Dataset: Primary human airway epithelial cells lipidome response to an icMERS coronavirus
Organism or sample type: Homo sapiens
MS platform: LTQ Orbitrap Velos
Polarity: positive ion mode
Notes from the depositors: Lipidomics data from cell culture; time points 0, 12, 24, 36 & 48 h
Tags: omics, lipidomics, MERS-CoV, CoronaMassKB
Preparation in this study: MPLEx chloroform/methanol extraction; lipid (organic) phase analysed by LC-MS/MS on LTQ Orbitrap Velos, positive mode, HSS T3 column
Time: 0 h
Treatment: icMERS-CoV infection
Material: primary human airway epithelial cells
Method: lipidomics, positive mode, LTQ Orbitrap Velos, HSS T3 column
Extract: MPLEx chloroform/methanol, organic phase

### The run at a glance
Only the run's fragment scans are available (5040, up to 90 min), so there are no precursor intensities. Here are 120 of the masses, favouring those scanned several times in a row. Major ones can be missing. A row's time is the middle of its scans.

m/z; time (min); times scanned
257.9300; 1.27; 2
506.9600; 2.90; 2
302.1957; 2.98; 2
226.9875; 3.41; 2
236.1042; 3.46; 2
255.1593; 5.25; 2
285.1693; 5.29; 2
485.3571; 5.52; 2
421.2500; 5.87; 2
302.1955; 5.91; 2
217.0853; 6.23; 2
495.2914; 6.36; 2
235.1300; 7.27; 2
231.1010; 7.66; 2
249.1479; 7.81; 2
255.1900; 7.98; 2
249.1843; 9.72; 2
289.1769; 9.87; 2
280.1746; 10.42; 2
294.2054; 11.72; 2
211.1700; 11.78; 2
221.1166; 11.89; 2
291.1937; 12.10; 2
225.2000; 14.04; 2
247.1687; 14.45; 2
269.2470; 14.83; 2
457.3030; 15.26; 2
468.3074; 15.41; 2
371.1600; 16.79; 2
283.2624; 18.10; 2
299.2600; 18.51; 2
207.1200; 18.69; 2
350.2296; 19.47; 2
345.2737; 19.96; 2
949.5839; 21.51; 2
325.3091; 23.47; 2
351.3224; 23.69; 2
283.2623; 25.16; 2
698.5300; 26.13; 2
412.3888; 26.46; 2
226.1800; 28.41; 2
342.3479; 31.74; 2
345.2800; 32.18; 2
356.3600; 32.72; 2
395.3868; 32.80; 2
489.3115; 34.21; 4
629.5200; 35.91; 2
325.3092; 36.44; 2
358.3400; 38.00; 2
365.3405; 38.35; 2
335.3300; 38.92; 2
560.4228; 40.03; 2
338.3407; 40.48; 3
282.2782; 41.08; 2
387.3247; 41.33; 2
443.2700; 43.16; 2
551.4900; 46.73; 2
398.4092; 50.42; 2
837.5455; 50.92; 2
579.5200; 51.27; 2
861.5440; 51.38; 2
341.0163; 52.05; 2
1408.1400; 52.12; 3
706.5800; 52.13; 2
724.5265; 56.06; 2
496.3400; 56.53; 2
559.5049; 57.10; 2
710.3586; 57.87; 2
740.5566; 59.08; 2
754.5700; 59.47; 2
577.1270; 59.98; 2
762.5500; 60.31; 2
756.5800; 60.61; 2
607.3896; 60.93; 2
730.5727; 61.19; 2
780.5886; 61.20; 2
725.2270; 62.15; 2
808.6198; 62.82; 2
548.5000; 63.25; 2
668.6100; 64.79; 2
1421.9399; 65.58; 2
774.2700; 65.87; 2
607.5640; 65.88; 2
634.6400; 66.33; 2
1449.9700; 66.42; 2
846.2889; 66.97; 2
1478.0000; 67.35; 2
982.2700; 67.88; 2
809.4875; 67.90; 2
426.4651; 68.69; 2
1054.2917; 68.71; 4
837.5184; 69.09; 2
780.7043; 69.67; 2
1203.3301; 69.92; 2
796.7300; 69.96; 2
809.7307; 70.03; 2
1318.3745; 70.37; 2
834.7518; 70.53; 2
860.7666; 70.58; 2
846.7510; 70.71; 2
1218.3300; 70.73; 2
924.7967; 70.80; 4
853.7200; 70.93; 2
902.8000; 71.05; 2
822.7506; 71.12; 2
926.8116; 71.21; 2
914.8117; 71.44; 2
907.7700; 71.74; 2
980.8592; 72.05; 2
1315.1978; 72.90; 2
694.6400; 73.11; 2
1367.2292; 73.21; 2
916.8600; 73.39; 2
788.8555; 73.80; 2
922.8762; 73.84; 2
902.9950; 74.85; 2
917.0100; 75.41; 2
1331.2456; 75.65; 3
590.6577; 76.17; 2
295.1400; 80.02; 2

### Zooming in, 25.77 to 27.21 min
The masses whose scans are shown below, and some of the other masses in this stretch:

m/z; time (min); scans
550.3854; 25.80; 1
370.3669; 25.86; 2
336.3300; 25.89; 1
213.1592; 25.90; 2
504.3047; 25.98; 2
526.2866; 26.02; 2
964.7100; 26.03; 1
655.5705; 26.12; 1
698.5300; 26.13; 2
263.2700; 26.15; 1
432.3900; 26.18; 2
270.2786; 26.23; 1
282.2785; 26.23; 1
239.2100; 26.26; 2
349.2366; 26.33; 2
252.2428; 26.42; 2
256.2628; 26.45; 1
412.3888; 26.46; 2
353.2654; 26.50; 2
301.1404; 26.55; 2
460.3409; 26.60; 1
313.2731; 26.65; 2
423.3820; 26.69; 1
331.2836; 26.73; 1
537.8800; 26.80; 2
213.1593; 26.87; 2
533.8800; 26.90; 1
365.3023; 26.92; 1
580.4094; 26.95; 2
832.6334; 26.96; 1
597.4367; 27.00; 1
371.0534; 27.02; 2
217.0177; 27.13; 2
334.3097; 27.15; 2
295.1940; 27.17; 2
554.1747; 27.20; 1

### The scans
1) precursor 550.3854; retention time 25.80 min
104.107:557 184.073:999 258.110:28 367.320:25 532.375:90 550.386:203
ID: Fragment formulas: 532.375 C28H55NO6P+, 184.073 C5H15NO4P+, 104.107 C5H14NO+. LPC 20:1, C28H56NO7P, [M+H]+; lysophosphatidylcholine by its class-specific fragments. Double-bond position and branching are not determined.

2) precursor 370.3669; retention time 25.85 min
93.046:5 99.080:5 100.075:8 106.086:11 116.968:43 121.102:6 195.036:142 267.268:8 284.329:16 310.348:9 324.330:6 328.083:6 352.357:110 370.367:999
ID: Mass differences fit H2O to 352.357. Assigned product ions: 352.357 C23H46NO+, 267.268 C18H35O+, 106.086 C4H12NO2+, 100.075 C5H10NO+. Ion C23H48NO2+, likely [M+H]+ of C23H47NO2; structure open.

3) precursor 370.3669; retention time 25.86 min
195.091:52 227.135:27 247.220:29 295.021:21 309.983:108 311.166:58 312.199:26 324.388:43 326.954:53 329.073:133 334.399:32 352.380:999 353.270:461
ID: Best ion formula, uncertain: C23H48NO2+. Some main peaks are unassigned, so the spectrum may be mixed.

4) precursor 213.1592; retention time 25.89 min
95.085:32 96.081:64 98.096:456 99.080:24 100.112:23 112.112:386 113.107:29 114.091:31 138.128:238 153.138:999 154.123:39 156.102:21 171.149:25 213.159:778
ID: Fragments: 153.138 C9H17N2+, 98.096 C6H12N+. Ion C11H21N2O2+, likely [M+H]+ of C11H20N2O2; structure open.

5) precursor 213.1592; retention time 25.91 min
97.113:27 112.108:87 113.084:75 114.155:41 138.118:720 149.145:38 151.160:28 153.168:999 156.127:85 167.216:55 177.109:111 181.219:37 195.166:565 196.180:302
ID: The ion is C11H21N2O2+. A better scan would help confirm this. Some main peaks are unassigned, so the spectrum may be mixed.

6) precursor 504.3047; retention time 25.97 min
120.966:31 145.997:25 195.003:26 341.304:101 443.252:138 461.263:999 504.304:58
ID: Fragment formulas: 461.263 C21H43NaO7P+, 443.252 C21H41NaO6P+. [M+Na]+ of LPE 18:0, C23H48NO7P; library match, given at the level the spectrum supports. Branching and the place of the chain on the backbone are not determined. Belongs to lysophosphatidylethanolamine.

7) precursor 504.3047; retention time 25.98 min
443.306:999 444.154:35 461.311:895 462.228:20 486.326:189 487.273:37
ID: The ion is C23H48NNaO7P+. A better scan would help confirm this. Some main peaks are unassigned, so the spectrum may be mixed.

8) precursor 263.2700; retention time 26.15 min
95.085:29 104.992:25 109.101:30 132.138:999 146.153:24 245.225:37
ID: Best ion formula, uncertain: C14H35N2O2+.

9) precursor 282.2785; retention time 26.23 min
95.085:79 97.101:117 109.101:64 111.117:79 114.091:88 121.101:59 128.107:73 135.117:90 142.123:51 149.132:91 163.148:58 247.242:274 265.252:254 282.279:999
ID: Mass differences fit NH3 to 265.252, H2O + NH3 to 247.242. Tentatively the lipid FA 18:1 amide (C18H35NO, [M+H]+).

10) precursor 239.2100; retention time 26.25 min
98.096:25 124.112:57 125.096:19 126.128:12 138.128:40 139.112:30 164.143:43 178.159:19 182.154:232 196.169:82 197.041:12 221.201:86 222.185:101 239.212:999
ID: Assigned ions: 222.185 C14H24NO+, 221.201 C14H25N2+, 196.169 C12H22NO+, 182.154 C11H20NO+. The ion is C14H27N2O+.

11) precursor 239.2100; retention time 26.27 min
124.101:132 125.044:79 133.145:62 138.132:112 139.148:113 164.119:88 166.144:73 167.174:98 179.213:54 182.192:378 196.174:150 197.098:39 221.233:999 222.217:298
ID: The ion is C14H27N2O+. A better scan would help confirm this. Some main peaks are unassigned, so the spectrum may be mixed.

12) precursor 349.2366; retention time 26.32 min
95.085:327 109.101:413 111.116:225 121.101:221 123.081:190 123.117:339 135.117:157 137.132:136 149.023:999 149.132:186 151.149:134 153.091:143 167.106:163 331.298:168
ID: Assigned ions: 149.023 C8H5O3+, 123.117 C9H15+, 109.101 C8H13+, 95.085 C7H11+. Ion C21H33O4+, likely [M+H]+ of C21H32O4; structure open.

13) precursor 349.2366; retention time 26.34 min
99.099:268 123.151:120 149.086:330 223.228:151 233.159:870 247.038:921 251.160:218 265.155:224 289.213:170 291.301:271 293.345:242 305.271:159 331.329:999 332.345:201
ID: The ion is C21H33O4+. A better scan would help confirm this. Some main peaks are unassigned, so the spectrum may be mixed.

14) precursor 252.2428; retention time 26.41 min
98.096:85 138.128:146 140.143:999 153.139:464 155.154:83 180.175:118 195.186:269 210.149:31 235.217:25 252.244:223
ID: Assigned product ions: 153.139 C9H17N2+, 140.143 C9H18N+. Ion C15H30N3+, likely [M+H]+ of C15H29N3; structure open.

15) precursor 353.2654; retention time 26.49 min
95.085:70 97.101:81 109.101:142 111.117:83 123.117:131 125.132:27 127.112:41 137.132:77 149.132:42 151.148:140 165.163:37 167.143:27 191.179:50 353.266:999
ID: Fragments with one fitting formula: 151.148 C11H19+, 123.117 C9H15+, 111.117 C8H15+, 109.101 C8H13+, 97.101 C7H13+. Formula candidates: C19H38NaO4+ 0.10. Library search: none.

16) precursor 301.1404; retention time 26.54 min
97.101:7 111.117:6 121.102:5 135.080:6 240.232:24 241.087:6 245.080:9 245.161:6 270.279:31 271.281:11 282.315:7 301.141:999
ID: Peaks explained: 135.080 C9H11O+, 97.101 C7H13+. Best ion formula, uncertain: C16H22NaO4+.

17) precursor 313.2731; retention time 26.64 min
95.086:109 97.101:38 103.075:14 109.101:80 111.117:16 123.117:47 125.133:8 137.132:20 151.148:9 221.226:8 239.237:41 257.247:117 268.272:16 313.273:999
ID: Peaks explained: 257.247 C16H33O2+, 123.117 C9H15+, 109.101 C8H13+, 95.086 C7H11+. The ion is C19H37O3+. Class: Glycerolipids.

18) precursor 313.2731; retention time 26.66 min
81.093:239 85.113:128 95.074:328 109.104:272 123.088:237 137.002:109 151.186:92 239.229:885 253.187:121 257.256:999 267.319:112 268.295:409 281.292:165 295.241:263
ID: The ion is C19H37O3+. A better scan would help confirm this. Some main peaks are unassigned, so the spectrum may be mixed.

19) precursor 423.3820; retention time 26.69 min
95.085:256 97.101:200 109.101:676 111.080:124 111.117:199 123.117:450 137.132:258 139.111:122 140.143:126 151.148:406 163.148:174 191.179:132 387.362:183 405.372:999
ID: Fragment formulas: 405.372 C27H49O2+, 123.117 C9H15+, 109.101 C8H13+. The ion is C27H51O3+.

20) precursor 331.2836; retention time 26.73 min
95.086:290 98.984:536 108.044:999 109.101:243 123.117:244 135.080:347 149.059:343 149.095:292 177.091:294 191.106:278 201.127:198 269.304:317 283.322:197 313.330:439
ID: Fragments with one fitting formula: 123.117 C9H15+, 109.101 C8H13+, 108.044 C6H6NO+, 95.086 C7H11+. No formula scored well. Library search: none.

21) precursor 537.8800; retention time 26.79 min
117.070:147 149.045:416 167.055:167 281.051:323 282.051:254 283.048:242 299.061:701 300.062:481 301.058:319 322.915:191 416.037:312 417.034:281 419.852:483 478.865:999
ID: Fragments with one fitting formula: 117.070 C9H9+. No formula scored well. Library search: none.

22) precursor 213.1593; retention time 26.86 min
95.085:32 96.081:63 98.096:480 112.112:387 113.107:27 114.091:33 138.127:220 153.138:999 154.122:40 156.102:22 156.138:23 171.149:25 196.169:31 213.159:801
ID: Peaks explained: 154.122 C9H16NO+, 153.138 C9H17N2+, 138.127 C9H16N+, 112.112 C7H14N+, 98.096 C6H12N+, 96.081 C6H10N+. The ion is C11H21N2O2+.

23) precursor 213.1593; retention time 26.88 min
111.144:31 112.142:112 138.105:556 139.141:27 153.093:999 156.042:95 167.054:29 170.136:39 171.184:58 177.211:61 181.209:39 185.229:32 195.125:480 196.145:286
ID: Best ion formula, uncertain: C11H21N2O2+. Some main peaks are unassigned, so the spectrum may be mixed.

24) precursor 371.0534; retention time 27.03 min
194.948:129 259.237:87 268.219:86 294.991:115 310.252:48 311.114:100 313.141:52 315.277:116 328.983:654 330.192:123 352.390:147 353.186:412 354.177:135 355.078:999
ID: Reads as metal adduct ion. A better scan would help confirm this.

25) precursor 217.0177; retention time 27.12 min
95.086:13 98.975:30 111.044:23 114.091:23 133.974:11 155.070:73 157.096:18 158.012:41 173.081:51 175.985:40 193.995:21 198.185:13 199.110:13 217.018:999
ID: No formula scored well. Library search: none.

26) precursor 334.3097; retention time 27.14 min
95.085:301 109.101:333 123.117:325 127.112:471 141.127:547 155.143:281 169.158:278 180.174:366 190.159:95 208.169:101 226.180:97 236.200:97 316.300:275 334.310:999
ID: Peaks explained: 180.174 C12H22N+, 141.127 C9H17O+, 127.112 C8H15O+, 123.117 C9H15+, 109.101 C8H13+, 95.085 C7H11+. The ion is C22H40NO+.

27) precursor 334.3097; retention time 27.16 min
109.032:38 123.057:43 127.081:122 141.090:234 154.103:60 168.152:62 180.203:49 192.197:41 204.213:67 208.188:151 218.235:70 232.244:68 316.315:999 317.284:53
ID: The ion is C22H40NO+. A better scan would help confirm this. Some main peaks are unassigned, so the spectrum may be mixed.

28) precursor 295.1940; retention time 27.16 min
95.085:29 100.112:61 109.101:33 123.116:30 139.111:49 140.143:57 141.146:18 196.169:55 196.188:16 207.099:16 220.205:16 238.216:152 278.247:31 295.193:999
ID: Fragments with one fitting formula: 140.143 C9H18N+, 123.116 C9H15+, 109.101 C8H13+, 100.112 C6H14N+, 95.085 C7H11+. No formula scored well. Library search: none.

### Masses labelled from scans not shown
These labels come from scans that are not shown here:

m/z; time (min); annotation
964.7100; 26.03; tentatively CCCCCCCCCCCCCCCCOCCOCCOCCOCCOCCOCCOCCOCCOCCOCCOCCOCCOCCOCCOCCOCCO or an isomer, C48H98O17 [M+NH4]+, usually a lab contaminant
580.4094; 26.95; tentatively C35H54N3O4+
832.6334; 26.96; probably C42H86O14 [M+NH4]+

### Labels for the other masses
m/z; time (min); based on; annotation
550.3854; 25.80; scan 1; LPC 20:1, C28H56NO7P [M+H]+
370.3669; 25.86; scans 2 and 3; probably C23H47NO2 [M+H]+
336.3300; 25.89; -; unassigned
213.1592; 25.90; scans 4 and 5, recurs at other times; probably C11H20N2O2 [M+H]+ (perhaps background, or a peak's tail)
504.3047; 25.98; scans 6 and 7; putatively LPE 18:0, C23H48NO7P [M+Na]+
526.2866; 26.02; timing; probably [M+2Na-H]+ of the molecule that gives 504.3047 (putatively LPE 18:0)
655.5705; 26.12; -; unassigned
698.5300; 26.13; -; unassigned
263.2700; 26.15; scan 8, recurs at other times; tentatively C14H35N2O2+ (perhaps background, or a peak's tail)
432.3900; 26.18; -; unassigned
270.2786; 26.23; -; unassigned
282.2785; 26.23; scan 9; tentatively FA 18:1 amide, C18H35NO [M+H]+, usually a lab contaminant
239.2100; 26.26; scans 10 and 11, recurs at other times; C14H27N2O+ (perhaps background, or a peak's tail)
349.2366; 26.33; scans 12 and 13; probably C21H32O4 [M+H]+
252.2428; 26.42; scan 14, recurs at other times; probably C15H29N3 [M+H]+ (perhaps background, or a peak's tail)
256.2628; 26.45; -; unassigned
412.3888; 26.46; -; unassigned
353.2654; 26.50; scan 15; unassigned
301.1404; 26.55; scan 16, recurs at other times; tentatively C16H22NaO4+ (perhaps background, or a peak's tail)
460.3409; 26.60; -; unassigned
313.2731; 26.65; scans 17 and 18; C19H37O3+
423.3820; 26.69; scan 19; C27H51O3+
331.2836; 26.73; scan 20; unassigned
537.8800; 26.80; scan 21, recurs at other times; unassigned (perhaps background, or a peak's tail)
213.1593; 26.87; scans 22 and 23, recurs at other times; C11H21N2O2+ (perhaps background, or a peak's tail)
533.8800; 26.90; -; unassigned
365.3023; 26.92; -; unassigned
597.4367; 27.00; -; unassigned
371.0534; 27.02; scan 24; probably a metal adduct ion
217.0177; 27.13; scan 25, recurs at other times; unassigned (perhaps background, or a peak's tail)
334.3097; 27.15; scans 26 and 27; C22H40NO+
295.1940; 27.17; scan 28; unassigned
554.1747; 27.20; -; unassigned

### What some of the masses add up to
- At 25.98 min, 2 masses probably come from one molecule, putatively LPE 18:0 (C23H48NO7P): 504.3047 [M+Na]+ and 526.2866 [M+2Na-H]+.